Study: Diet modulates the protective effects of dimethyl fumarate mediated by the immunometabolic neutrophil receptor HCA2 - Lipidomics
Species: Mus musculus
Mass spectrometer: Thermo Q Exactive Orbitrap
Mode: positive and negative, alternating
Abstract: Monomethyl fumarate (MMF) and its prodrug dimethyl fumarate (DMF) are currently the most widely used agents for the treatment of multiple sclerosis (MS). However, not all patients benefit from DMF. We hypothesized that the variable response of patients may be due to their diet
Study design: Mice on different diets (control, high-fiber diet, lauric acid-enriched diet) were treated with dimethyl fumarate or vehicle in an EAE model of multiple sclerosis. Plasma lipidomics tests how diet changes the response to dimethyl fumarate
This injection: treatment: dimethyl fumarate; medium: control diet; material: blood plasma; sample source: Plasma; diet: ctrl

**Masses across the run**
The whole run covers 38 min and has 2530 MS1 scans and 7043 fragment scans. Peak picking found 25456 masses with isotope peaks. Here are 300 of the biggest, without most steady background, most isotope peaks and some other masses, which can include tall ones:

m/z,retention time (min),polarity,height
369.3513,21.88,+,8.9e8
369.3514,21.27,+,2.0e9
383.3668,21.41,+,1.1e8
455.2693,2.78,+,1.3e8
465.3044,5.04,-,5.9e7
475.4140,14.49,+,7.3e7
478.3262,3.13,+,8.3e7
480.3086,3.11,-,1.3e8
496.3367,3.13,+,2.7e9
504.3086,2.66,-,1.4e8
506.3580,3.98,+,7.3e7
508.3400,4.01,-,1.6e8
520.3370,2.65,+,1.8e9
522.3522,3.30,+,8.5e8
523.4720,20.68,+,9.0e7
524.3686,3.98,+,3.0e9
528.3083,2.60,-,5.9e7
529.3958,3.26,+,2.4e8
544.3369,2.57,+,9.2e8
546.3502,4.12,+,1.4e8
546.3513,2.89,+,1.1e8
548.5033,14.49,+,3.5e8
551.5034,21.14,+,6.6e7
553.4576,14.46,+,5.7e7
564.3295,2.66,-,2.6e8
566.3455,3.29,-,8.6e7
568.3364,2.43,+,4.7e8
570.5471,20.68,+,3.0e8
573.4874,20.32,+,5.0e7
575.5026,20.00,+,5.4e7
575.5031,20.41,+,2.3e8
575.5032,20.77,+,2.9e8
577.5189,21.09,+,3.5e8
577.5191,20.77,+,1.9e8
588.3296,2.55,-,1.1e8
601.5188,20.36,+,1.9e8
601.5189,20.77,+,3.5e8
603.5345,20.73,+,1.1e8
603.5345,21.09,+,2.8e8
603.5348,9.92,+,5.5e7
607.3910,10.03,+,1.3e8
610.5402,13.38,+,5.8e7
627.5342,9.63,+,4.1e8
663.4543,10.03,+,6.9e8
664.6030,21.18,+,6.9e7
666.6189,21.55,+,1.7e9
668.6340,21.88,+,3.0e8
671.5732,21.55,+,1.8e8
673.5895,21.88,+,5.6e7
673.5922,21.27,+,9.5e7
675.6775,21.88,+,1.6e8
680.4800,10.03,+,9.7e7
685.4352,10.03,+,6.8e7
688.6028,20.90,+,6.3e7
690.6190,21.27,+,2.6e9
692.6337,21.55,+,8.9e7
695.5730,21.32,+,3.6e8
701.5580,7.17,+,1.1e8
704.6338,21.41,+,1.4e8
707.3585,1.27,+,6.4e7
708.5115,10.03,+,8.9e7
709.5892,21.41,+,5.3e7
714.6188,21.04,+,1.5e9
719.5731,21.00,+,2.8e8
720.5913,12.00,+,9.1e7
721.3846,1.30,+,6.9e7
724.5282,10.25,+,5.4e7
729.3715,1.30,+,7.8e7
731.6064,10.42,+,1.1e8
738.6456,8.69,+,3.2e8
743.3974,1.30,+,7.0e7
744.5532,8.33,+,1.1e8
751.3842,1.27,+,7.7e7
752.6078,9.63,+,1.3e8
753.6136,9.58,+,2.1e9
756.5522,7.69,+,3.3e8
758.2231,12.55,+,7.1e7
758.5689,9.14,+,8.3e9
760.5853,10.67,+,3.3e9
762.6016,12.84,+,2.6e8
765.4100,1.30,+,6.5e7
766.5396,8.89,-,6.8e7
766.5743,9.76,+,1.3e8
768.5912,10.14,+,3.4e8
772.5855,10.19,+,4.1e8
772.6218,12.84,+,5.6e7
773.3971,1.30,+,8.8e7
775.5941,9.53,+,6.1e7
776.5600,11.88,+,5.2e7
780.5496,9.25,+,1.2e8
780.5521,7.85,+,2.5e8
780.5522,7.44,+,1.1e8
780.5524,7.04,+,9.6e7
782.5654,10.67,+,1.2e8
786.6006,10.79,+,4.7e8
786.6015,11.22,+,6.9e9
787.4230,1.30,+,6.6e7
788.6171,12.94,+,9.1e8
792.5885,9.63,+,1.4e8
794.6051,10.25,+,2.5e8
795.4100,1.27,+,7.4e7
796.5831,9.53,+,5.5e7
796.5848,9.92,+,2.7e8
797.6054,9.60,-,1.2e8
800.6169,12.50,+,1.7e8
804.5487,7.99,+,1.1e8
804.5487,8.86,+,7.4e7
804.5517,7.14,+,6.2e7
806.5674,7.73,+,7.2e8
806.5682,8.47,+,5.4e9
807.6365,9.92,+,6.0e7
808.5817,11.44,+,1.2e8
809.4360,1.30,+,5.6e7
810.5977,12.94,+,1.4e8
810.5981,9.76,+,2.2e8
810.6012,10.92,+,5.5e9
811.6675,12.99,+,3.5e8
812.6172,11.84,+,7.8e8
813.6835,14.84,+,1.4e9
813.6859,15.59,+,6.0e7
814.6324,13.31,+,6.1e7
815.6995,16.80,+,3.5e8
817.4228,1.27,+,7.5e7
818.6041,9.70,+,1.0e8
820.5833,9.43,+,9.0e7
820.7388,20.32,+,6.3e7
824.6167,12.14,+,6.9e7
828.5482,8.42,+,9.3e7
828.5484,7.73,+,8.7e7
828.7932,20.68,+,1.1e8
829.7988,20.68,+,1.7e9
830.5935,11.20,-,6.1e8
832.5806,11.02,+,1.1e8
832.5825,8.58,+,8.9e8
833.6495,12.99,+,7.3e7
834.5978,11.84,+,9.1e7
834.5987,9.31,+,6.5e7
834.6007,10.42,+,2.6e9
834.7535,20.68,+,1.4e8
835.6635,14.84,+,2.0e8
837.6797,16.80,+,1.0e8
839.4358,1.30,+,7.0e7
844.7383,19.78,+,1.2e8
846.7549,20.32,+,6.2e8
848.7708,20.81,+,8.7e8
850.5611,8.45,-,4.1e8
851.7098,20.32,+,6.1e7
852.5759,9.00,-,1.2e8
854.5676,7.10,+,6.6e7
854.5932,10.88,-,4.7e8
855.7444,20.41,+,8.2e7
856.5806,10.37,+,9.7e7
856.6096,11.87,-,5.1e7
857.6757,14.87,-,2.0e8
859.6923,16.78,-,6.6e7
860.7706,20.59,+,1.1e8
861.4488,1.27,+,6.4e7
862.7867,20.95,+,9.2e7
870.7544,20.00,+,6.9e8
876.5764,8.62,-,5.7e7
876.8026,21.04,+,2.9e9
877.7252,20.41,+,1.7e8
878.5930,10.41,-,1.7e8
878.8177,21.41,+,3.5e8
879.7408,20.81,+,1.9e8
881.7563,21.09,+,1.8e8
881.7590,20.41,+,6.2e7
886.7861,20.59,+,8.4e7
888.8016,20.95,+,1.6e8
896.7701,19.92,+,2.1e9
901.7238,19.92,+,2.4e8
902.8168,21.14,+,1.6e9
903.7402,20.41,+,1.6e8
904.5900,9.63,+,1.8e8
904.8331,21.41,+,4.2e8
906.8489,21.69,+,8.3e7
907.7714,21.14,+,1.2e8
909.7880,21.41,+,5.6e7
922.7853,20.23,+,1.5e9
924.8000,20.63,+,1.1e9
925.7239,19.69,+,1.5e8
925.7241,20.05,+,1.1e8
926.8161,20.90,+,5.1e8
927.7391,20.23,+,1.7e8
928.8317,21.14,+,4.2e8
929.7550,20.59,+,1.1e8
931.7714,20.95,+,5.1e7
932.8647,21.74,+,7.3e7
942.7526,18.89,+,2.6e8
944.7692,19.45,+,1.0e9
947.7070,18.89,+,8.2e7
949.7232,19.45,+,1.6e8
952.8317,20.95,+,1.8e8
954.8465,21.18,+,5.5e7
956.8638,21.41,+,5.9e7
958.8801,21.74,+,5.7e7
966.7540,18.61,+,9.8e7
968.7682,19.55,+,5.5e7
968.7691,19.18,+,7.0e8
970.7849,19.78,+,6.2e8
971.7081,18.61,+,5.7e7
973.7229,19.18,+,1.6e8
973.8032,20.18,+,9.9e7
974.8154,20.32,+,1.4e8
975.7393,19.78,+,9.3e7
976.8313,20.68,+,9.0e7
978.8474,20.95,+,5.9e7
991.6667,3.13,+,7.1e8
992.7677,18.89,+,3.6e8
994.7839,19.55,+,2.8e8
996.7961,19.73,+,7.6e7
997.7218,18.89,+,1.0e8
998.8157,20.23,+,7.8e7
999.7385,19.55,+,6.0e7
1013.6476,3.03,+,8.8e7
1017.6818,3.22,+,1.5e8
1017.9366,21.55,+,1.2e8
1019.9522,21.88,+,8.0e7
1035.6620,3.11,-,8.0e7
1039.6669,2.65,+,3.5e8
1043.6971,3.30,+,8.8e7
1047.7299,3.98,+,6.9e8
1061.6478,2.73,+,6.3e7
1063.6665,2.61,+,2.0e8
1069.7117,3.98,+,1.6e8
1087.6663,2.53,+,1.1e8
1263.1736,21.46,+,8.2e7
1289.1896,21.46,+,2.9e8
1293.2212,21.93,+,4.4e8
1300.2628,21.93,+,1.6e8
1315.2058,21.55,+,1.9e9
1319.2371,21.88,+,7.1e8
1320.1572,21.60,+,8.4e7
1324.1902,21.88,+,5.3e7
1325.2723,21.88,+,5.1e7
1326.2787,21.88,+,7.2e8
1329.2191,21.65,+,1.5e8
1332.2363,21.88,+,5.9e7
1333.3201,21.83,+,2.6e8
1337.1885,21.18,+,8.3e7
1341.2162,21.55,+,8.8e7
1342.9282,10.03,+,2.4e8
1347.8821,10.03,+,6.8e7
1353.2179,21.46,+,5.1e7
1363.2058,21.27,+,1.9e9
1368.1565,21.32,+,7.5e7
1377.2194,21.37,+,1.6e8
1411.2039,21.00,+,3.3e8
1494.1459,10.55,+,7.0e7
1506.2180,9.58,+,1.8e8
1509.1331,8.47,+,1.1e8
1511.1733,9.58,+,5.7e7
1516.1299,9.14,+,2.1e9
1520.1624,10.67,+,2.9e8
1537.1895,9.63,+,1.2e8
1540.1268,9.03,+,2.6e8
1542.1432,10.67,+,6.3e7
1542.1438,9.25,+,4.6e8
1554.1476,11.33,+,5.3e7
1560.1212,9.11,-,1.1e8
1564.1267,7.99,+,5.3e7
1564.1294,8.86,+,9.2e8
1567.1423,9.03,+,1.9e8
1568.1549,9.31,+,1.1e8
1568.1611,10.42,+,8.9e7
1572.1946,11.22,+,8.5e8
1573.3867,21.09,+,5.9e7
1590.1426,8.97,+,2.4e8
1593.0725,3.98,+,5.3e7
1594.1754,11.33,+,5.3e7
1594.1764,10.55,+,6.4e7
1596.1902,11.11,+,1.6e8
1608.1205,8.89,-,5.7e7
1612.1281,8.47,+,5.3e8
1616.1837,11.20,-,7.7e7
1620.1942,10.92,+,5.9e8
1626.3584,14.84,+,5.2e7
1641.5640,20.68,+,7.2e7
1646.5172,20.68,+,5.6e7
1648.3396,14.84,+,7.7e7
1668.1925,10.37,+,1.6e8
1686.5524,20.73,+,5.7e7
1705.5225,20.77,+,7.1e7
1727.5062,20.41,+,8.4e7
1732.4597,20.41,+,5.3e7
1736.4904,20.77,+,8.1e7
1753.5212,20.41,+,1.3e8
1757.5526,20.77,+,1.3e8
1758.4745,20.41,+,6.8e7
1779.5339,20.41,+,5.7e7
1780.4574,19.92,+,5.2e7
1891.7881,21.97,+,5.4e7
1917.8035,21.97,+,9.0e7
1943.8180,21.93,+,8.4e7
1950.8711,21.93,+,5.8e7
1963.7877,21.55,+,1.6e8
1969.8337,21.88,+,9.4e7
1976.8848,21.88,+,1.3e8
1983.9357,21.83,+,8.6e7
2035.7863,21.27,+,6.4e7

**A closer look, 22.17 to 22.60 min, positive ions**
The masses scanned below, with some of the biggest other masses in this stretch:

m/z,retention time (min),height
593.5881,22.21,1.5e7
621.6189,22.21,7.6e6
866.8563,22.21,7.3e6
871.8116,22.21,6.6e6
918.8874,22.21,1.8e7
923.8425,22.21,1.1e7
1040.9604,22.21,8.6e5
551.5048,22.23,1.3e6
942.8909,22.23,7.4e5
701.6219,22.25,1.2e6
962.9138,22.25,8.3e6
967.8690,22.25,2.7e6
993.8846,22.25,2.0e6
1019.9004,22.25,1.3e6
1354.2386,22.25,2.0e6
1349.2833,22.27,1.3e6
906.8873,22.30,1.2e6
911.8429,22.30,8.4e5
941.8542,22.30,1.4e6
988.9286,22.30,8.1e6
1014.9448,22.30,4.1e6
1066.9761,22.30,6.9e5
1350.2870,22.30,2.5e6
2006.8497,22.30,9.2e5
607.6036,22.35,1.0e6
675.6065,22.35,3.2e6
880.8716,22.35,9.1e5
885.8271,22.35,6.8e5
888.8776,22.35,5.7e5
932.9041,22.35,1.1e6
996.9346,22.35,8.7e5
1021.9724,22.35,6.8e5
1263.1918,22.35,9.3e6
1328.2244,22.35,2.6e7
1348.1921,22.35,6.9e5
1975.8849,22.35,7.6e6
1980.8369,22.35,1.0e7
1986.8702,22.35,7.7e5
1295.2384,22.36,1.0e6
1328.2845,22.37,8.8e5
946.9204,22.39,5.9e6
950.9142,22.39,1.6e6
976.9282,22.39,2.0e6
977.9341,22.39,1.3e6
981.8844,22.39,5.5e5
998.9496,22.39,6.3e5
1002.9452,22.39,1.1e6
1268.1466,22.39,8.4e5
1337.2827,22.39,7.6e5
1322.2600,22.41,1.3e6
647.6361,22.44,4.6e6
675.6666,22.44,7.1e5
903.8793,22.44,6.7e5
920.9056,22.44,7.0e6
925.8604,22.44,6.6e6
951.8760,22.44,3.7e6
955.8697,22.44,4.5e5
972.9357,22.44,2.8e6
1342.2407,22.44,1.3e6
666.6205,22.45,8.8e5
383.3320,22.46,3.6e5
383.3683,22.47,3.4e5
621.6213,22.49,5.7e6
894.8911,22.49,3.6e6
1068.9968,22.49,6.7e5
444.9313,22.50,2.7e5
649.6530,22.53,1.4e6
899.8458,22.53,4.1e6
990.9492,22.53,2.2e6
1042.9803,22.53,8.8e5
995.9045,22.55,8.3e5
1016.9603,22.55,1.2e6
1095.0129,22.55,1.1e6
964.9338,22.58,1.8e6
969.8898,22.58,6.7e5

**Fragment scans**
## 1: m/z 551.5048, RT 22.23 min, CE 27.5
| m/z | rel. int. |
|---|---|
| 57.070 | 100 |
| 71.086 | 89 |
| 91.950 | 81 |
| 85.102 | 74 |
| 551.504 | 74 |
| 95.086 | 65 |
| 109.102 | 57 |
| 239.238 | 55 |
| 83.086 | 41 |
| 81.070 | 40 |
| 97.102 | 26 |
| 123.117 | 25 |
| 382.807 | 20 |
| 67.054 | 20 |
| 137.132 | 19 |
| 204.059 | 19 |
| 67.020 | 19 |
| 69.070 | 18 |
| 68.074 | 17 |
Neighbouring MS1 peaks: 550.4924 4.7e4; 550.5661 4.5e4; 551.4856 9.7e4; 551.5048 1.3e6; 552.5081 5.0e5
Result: Ion formula probably C35H67O4+.
Peak assignments:
- m/z 551.504 C35H67O4+ (precursor)
- m/z 239.238 C16H31O+
- m/z 137.132 C10H17+
- m/z 123.117 C9H15+
- m/z 109.102 C8H13+
- m/z 97.102 C7H13+
- m/z 95.086 C7H11+
- m/z 85.102 C6H13+
- m/z 83.086 C6H11+
- m/z 81.070 C6H9+
- m/z 71.086 C5H11+
- m/z 69.070 C5H9+
- m/z 67.054 C5H7+
- m/z 57.070 C4H9+

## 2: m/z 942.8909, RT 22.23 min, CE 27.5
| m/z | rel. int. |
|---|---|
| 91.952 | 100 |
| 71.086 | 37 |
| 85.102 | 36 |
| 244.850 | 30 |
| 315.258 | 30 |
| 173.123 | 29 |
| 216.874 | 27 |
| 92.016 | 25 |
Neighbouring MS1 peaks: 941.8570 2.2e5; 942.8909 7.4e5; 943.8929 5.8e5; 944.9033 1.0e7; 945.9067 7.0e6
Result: Fragments with one fitting formula: 85.102 C6H13+, 71.086 C5H11+.

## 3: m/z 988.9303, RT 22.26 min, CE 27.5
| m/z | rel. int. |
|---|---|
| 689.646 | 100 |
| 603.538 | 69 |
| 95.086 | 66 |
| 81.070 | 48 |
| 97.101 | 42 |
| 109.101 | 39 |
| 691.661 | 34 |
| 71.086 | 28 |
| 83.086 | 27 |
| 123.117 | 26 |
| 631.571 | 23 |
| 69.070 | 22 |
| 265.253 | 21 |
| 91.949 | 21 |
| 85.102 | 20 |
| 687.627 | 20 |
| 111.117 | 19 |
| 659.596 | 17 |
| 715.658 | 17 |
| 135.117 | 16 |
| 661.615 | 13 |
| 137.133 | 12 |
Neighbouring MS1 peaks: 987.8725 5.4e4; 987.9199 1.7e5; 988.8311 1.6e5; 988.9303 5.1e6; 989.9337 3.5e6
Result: [M+NH4]+ of TG 60:2, C63H118O6 (rule-based lipid annotation).
Peak assignments:
- m/z 715.658 C47H87O4+
- m/z 691.661 C45H87O4+
- m/z 689.646 C45H85O4+
- m/z 687.627 C45H83O4+
- m/z 661.615 C43H81O4+
- m/z 659.596 C43H79O4+
- m/z 631.571 C41H75O4+
- m/z 603.538 C39H71O4+
- m/z 265.253 C18H33O+
- m/z 137.133 C10H17+
- m/z 135.117 C10H15+
- m/z 123.117 C9H15+
- m/z 111.117 C8H15+
- m/z 109.101 C8H13+
- m/z 97.101 C7H13+
- m/z 95.086 C7H11+
- m/z 85.102 C6H13+
- m/z 83.086 C6H11+
- m/z 81.070 C6H9+
- m/z 71.086 C5H11+
- m/z 69.070 C5H9+

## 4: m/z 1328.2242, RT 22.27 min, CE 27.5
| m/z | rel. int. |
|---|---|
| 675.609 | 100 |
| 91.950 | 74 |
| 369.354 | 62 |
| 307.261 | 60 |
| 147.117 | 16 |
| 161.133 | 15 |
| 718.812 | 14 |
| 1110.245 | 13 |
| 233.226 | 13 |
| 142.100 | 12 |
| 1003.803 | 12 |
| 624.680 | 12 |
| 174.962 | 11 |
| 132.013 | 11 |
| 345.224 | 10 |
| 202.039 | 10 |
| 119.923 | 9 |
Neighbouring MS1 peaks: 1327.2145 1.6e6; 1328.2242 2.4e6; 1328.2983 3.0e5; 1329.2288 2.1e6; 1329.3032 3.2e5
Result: Ion formula probably C90H160NaO4+. Much of the strong signal is not assigned to this ion.

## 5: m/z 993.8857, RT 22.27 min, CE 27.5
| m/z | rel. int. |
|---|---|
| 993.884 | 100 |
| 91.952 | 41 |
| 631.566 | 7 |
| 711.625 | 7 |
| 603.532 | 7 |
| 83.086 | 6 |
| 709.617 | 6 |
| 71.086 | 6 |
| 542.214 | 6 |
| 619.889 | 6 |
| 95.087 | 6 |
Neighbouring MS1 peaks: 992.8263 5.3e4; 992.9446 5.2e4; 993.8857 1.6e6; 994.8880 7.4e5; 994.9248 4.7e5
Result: Elutes with scan 3, and the two masses fit one molecule, C63H118O6, as [M+NH4]+ there and [M+Na]+ here. So this ion is probably C63H118NaO6+.

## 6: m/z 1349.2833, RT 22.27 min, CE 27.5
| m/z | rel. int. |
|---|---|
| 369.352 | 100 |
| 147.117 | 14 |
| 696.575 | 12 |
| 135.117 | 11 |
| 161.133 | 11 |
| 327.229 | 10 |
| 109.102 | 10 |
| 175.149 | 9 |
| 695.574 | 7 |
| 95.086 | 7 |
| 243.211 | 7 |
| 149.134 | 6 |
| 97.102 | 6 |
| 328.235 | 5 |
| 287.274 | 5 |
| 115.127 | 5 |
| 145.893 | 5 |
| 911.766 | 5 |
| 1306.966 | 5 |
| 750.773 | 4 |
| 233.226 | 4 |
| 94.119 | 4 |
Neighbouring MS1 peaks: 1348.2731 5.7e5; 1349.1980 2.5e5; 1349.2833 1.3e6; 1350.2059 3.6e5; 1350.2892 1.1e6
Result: Fragments with one fitting formula: 161.133 C12H17+, 149.134 C11H17+, 147.117 C11H15+, 135.117 C10H15+, 109.102 C8H13+, 97.102 C7H13+, 95.086 C7H11+.

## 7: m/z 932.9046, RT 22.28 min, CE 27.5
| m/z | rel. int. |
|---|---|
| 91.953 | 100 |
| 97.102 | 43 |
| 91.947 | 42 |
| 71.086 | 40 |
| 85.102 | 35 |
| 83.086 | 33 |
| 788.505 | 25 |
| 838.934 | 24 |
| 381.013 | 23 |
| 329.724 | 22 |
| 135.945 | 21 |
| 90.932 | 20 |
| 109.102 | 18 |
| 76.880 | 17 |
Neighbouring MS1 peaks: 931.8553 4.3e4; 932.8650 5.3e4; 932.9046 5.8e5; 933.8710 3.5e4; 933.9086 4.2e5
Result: Fragments with one fitting formula: 109.102 C8H13+, 97.102 C7H13+, 85.102 C6H13+, 83.086 C6H11+, 71.086 C5H11+.

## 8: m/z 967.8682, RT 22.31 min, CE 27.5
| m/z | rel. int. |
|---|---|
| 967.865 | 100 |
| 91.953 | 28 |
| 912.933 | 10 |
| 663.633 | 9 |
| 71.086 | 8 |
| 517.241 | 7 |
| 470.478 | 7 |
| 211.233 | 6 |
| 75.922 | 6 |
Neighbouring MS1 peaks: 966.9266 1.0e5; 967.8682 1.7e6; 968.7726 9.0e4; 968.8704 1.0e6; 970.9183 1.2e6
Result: Ion formula probably C61H116NaO6+. This scan alone may not settle the call.

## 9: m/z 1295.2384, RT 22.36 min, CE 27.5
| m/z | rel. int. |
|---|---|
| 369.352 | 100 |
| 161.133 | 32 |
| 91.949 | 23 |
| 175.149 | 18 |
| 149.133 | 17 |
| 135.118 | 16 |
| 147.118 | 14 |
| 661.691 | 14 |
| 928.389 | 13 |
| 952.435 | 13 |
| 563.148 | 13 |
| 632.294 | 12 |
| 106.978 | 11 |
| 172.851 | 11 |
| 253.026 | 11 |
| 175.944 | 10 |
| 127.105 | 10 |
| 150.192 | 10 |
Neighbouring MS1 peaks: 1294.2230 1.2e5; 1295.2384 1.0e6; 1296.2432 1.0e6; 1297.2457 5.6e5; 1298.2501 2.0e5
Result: Likely CCCCCCCCCCCCCCCCC(=O)OC1CCC2(C)C(=CCC3C2CCC2(C)C(C(C)CCCC(C)C)CCC32)C1 or a close isomer (C44H78O2, [2M+NH4]+). Another ion of the same compound would help confirm this.
Peak assignments:
- m/z 369.352 C27H45+
- m/z 175.149 C13H19+
- m/z 161.133 C12H17+
- m/z 149.133 C11H17+
- m/z 147.118 C11H15+
- m/z 135.118 C10H15+

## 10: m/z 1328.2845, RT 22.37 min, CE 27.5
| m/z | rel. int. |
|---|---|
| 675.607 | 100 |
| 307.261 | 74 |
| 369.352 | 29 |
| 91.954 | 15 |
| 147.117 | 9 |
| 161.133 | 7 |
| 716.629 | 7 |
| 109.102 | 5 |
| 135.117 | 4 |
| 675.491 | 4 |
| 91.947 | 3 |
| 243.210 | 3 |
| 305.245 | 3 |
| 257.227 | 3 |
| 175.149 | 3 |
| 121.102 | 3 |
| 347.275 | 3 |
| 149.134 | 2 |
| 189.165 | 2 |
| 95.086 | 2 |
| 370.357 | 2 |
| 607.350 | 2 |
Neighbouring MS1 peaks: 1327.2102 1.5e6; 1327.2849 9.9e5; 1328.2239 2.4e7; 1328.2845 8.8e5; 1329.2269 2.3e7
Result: Fragments with one fitting formula: 161.133 C12H17+, 147.117 C11H15+, 109.102 C8H13+. The spectrum may be mixed.

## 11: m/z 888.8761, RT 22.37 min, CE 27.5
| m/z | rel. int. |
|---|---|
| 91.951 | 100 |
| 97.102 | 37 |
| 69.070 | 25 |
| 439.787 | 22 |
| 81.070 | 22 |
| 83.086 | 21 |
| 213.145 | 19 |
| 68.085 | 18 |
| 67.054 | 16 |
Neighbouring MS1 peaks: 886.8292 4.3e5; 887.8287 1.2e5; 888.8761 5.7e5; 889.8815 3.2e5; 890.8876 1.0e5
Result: Fragments with one fitting formula: 97.102 C7H13+, 83.086 C6H11+, 81.070 C6H9+, 69.070 C5H9+, 67.054 C5H7+.

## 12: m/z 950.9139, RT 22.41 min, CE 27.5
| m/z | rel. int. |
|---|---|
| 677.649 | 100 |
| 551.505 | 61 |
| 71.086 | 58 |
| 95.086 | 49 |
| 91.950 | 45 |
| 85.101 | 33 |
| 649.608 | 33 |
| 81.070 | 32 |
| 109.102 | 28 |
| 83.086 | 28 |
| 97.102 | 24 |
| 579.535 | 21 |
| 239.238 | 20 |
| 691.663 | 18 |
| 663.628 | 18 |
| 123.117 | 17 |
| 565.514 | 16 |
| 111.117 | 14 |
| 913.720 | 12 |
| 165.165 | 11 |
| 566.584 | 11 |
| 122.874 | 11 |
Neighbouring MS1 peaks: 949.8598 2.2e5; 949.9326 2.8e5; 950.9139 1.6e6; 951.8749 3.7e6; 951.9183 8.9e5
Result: triacylglycerol; TG 57:0; C60H116O6; [M+NH4]+.
Peak assignments:
- m/z 691.663 C45H87O4+
- m/z 677.649 C44H85O4+
- m/z 663.628 C43H83O4+
- m/z 579.535 C37H71O4+
- m/z 551.505 C35H67O4+
- m/z 239.238 C16H31O+
- m/z 165.165 C12H21+
- m/z 123.117 C9H15+
- m/z 111.117 C8H15+
- m/z 109.102 C8H13+
- m/z 97.102 C7H13+
- m/z 95.086 C7H11+
- m/z 85.101 C6H13+
- m/z 83.086 C6H11+
- m/z 81.070 C6H9+
- m/z 71.086 C5H11+

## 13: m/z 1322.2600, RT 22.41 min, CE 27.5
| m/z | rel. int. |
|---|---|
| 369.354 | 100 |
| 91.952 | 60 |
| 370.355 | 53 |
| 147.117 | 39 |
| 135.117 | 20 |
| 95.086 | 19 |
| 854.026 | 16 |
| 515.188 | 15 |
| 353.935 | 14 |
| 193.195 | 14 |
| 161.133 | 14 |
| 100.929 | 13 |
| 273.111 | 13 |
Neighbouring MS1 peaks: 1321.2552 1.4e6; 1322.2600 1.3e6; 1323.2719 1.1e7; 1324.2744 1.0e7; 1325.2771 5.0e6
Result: Fragments with one fitting formula: 161.133 C12H17+, 147.117 C11H15+, 135.117 C10H15+, 95.086 C7H11+.

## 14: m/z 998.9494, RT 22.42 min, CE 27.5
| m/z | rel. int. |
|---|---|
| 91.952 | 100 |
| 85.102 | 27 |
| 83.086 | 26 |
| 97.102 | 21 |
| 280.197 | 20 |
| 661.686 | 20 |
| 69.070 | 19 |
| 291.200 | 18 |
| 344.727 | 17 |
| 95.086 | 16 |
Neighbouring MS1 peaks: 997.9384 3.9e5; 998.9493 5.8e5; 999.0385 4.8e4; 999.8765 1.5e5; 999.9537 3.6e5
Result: Ion formula probably C65H124NO5+.
Peak assignments:
- m/z 661.686 C45H89O2+
- m/z 291.200 C21H25N+•
- m/z 97.102 C7H13+
- m/z 95.086 C7H11+
- m/z 85.102 C6H13+
- m/z 83.086 C6H11+
- m/z 69.070 C5H9+

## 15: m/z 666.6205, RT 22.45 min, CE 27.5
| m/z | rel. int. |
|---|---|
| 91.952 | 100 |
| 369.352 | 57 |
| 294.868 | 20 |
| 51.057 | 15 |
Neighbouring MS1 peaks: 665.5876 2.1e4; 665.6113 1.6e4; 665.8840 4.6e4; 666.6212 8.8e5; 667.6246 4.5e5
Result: Ion formula probably C45H80NO2+. Much of the strong signal is not assigned to this ion.

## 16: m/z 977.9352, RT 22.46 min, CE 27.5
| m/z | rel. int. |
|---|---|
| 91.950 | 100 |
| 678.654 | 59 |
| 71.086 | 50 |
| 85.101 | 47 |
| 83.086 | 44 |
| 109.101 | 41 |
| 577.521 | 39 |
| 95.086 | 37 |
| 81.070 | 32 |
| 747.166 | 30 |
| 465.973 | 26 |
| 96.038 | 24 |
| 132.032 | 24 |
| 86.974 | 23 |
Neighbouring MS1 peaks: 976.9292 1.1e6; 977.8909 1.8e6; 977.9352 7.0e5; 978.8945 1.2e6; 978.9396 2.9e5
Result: Ion formula probably C62H122NO6+. What was isolated is the M+1 isotope of that ion. The spectrum may be mixed.

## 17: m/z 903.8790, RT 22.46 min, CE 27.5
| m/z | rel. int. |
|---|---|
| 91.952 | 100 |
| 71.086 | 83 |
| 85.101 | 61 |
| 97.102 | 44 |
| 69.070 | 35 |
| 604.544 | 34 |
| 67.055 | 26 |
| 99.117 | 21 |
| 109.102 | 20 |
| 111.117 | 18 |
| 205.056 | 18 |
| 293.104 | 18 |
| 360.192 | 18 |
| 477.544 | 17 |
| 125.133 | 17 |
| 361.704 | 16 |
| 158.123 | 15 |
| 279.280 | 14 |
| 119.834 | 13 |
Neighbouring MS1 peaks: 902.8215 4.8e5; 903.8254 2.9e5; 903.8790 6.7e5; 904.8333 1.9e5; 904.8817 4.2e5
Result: Fragments with one fitting formula: 125.133 C9H17+, 111.117 C8H15+, 109.102 C8H13+, 99.117 C7H15+, 97.102 C7H13+, 85.101 C6H13+, 71.086 C5H11+, 69.070 C5H9+, 67.055 C5H7+.

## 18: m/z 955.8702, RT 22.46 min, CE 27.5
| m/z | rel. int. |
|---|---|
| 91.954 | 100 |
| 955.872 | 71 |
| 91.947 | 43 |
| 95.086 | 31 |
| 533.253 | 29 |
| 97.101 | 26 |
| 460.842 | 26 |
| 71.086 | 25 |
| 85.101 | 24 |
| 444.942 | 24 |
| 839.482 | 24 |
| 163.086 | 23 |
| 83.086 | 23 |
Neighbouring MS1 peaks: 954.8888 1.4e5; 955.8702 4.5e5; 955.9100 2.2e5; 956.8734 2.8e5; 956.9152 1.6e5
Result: Comes out with scan 12, and the two masses fit one molecule, C60H116O6, as [M+NH4]+ there and [M+Na]+ here. The ion is then C60H116NaO6+.

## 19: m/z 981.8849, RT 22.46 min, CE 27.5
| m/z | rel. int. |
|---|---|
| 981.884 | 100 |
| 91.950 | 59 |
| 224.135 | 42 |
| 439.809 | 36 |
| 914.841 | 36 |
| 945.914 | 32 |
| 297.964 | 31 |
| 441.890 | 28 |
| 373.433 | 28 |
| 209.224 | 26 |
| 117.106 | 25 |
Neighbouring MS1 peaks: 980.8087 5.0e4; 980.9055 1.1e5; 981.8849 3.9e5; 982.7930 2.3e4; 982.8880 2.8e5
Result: The ion is C62H118NaO6+. Another ion of the same compound would help confirm this. Much of the strong signal is not assigned to this ion.

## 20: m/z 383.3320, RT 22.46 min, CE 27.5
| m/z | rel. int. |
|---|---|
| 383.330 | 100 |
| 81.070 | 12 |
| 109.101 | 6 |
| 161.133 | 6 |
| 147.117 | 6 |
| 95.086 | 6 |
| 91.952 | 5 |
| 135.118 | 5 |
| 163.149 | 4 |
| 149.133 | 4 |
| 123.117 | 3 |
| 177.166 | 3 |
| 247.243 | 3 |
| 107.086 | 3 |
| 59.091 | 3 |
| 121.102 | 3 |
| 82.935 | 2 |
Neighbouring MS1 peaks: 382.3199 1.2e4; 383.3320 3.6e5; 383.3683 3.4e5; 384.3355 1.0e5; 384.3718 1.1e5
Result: Ion formula probably C27H43O+. Class: Steroids and steroid derivatives.
Possible structures for C27H42O [M+H]+ (probability):
- 0.16 Cholest-4,6-Dien-3-One, CC(C)CCCC(C)C1CCC2C3C=CC4=CC(=O)CCC4(C)C3CCC12C
- 0.06 CC(C=CC1CC1C)C1CCC2C3CCC4=CC(O)CCC4(C)C3CCC12C
- 0.78 not listed
Peak assignments:
- m/z 383.330 C27H43O+ (precursor)
- m/z 247.243 C18H31+
- m/z 163.149 C12H19+
- m/z 161.133 C12H17+
- m/z 149.133 C11H17+
- m/z 147.117 C11H15+
- m/z 135.118 C10H15+
- m/z 123.117 C9H15+
- m/z 121.102 C9H13+
- m/z 109.101 C8H13+
- m/z 107.086 C8H11+
- m/z 95.086 C7H11+
- m/z 81.070 C6H9+

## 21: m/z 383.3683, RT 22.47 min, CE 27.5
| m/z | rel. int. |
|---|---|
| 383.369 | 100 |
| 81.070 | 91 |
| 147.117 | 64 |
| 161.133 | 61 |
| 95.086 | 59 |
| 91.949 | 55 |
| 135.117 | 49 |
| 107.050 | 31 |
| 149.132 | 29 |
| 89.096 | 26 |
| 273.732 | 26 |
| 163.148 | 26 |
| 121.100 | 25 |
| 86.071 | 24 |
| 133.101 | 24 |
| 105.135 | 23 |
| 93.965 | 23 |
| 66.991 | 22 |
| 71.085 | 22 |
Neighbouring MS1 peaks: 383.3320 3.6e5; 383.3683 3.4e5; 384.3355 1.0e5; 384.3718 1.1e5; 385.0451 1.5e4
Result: The ion is C28H47+. Class: Steroids and steroid derivatives. This scan alone may not settle the call. The spectrum may be mixed.
Possible structures (probability):
- 0.10 Campesterol, CC(C)C(C)CCC(C)C1CCC2C3CC=C4CC(O)CCC4(C)C3CCC12C as [M+H-H2O]+
- 0.05 6alpha-hydroxycampestanol, CC(C)C(C)CCC(C)C1CCC2C3CC(O)C4CC(O)CCC4(C)C3CCC12C as [M+H-2H2O]+
- 0.85 not listed
Peak assignments:
- m/z 383.369 C28H47+ (precursor)
- m/z 163.148 C12H19+
- m/z 161.133 C12H17+
- m/z 149.132 C11H17+
- m/z 147.117 C11H15+
- m/z 135.117 C10H15+
- m/z 133.101 C10H13+
- m/z 95.086 C7H11+
- m/z 81.070 C6H9+
- m/z 71.085 C5H11+

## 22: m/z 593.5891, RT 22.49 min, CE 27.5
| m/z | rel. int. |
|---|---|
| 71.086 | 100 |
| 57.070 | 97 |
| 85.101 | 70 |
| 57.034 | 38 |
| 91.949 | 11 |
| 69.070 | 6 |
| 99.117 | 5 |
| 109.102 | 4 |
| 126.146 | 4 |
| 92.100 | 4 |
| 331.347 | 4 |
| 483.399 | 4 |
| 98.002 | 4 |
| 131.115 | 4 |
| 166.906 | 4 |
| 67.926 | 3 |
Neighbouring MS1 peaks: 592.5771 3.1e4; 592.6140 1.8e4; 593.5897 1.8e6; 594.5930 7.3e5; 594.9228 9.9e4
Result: Ranked ion formulas (unconfirmed): C39H77O3+, score 0.66. If right, neutral C39H76O3, [M+H]+. If C39H77O3+: peaks explained: 109.102 C8H13+, 99.117 C7H15+, 85.101 C6H13+, 71.086 C5H11+, 69.070 C5H9+, 57.070 C4H9+, 57.034 C3H5O+.

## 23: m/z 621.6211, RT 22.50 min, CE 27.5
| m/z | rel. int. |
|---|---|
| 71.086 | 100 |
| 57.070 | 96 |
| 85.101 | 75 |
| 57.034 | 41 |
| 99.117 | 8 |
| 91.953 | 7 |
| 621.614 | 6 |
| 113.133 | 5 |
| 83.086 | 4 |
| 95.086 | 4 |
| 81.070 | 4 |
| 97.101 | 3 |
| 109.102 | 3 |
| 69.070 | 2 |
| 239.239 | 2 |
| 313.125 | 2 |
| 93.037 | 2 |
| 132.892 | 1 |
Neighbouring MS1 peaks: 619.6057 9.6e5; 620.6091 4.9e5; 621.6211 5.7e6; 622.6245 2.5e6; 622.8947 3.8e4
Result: Ranked ion formulas (unconfirmed): C41H81O3+, score 0.51. If right, neutral C41H80O3, [M+H]+. If C41H81O3+: peaks explained: 113.133 C8H17+, 99.117 C7H15+, 85.101 C6H13+, 71.086 C5H11+, 57.070 C4H9+, 57.034 C3H5O+.

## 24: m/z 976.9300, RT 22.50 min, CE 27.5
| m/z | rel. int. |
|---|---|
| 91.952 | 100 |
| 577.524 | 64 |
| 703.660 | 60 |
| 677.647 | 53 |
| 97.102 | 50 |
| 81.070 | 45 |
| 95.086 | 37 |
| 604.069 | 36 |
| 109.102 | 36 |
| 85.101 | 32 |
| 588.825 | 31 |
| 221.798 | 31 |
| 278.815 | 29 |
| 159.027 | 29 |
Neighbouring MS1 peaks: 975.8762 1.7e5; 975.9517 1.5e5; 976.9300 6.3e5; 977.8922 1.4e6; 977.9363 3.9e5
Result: triacylglycerol; TG 59:1; C62H118O6; [M+NH4]+. Only the total of carbons and double bonds is known.
Peak assignments:
- m/z 703.660 C46H87O4+
- m/z 677.647 C44H85O4+
- m/z 577.524 C37H69O4+
- m/z 109.102 C8H13+
- m/z 97.102 C7H13+
- m/z 95.086 C7H11+
- m/z 85.101 C6H13+
- m/z 81.070 C6H9+

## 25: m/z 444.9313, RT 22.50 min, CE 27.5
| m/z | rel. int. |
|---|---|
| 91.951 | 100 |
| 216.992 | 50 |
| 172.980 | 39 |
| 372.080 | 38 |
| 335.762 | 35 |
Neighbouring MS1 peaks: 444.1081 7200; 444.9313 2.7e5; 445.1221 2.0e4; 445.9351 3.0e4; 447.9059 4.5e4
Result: Likely inorganic or metal-containing ion.

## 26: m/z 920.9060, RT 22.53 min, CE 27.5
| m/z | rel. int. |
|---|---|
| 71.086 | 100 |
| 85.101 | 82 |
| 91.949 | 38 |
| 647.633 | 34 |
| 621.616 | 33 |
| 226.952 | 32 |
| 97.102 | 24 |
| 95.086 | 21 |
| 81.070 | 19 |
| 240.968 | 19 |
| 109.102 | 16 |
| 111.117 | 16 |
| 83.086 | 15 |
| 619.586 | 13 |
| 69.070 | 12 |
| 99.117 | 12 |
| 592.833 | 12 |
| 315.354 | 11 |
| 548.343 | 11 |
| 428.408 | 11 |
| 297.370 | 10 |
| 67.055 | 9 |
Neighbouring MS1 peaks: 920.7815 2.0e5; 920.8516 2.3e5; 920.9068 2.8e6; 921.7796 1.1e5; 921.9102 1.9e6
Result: Fragments with one fitting formula: 111.117 C8H15+, 109.102 C8H13+, 99.117 C7H15+, 97.102 C7H13+, 95.086 C7H11+, 85.101 C6H13+, 83.086 C6H11+, 81.070 C6H9+, 71.086 C5H11+, 69.070 C5H9+, 67.055 C5H7+.

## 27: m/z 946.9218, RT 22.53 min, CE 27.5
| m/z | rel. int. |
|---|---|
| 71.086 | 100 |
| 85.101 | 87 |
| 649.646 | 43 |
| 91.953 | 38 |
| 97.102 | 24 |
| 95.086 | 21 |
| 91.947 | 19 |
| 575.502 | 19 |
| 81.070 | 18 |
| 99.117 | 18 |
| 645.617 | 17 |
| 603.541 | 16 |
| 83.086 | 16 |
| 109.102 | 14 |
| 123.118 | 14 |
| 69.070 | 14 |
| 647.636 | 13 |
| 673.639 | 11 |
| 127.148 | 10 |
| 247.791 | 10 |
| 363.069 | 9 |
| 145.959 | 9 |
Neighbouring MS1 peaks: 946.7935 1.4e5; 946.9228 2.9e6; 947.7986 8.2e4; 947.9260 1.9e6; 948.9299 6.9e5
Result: Fragments with one fitting formula: 127.148 C9H19+, 123.118 C9H15+, 109.102 C8H13+, 99.117 C7H15+, 97.102 C7H13+, 95.086 C7H11+, 85.101 C6H13+, 83.086 C6H11+, 81.070 C6H9+, 71.086 C5H11+, 69.070 C5H9+.

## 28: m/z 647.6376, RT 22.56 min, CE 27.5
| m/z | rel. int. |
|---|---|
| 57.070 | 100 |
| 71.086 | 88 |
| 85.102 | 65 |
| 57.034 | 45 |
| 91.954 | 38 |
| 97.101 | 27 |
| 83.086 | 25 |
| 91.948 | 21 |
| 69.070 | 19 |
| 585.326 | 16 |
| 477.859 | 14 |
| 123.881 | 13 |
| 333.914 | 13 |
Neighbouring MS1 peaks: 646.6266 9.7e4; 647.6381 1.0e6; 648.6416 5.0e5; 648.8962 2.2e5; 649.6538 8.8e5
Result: Ranked ion formulas (unconfirmed): C43H83O3+, score 0.14. Fragments with one fitting formula: 97.101 C7H13+, 85.102 C6H13+, 83.086 C6H11+, 71.086 C5H11+, 69.070 C5H9+, 57.070 C4H9+, 57.034 C3H5O+.

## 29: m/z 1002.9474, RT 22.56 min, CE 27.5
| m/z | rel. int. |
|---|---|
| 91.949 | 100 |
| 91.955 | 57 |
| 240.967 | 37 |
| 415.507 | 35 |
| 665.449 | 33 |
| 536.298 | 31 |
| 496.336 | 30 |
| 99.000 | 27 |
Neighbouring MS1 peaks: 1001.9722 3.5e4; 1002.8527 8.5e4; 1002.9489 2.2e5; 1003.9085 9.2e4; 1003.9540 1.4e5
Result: The ion is C64H124NO6+. This scan alone may not settle the call. Much of the strong signal is not assigned to this ion.

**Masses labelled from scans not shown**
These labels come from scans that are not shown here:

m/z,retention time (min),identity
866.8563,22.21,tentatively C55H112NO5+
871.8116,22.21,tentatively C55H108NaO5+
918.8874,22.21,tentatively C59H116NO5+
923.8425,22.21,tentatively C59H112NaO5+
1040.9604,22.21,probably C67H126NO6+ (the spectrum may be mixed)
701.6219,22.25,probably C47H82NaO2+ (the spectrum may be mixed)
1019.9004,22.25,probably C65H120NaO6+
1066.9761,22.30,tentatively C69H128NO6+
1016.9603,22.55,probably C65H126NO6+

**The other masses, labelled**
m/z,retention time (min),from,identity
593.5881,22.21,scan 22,unknown
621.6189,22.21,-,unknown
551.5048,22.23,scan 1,tentatively C35H67O4+
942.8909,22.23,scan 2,unknown
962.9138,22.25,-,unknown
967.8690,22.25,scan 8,tentatively C61H116NaO6+
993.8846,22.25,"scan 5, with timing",probably [M+Na]+ of the molecule that gives 988.9286 (TG 60:2)
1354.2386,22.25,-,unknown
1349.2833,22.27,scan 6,unknown
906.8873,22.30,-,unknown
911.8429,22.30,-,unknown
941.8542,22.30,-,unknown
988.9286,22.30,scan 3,"TG 60:2, C63H118O6 [M+NH4]+"
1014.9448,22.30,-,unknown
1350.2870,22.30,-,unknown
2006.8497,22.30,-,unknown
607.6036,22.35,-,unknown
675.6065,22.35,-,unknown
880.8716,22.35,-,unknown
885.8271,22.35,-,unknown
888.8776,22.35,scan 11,unknown
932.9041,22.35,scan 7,unknown
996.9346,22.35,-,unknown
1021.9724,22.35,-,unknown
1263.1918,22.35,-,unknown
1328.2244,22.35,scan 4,tentatively C90H160NaO4+ (the spectrum may be mixed)
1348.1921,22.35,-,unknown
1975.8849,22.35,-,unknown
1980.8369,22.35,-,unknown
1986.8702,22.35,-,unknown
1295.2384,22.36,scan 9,"likely CCCCCCCCCCCCCCCCC(=O)OC1CCC2(C)C(=CCC3C2CCC2(C)C(C(C)CCCC(C)C)CCC32)C1 or an isomer, C44H78O2 [2M+NH4]+, often an added standard"
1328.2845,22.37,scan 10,unknown
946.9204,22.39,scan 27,unknown
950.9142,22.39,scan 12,"TG 57:0, C60H116O6 [M+NH4]+"
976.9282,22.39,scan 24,"TG 59:1, C62H118O6 [M+NH4]+"
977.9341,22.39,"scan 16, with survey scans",probably an isotope peak of 976.9282
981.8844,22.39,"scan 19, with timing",probably [M+Na]+ of the molecule that gives 976.9282 (TG 59:1)
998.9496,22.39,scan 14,tentatively C65H124NO5+
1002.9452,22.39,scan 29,probably C64H124NO6+ (the spectrum may be mixed)
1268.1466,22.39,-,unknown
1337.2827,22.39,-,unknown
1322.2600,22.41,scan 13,unknown
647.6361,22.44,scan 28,unknown
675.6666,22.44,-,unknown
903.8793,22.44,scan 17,unknown
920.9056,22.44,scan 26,unknown
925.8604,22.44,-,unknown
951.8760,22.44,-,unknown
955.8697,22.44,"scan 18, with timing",probably [M+Na]+ of the molecule that gives 950.9142 (TG 57:0)
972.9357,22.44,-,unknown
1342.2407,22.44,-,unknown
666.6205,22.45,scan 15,tentatively C45H80NO2+ (the spectrum may be mixed)
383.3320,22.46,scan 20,tentatively C27H43O+
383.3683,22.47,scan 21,probably C28H47+ (the spectrum may be mixed)
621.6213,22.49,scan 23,unknown
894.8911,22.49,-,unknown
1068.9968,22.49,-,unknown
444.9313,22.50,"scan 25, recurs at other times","probably an inorganic or metal-containing ion (perhaps background, or a peak's tail)"
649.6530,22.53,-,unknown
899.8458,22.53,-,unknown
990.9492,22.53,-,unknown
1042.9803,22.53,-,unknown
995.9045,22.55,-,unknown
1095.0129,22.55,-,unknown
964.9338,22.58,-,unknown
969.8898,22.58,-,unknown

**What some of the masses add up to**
- At 22.30 min, 2 masses probably come from one molecule, TG 60:2 (C63H118O6): 988.9286 [M+NH4]+ and 993.8846 [M+Na]+.
- At 22.39 min, 2 masses probably come from one molecule, TG 59:1 (C62H118O6): 976.9282 [M+NH4]+ and 981.8844 [M+Na]+.
- At 22.39 min, 2 masses probably come from one molecule, TG 57:0 (C60H116O6): 950.9142 [M+NH4]+ and 955.8697 [M+Na]+.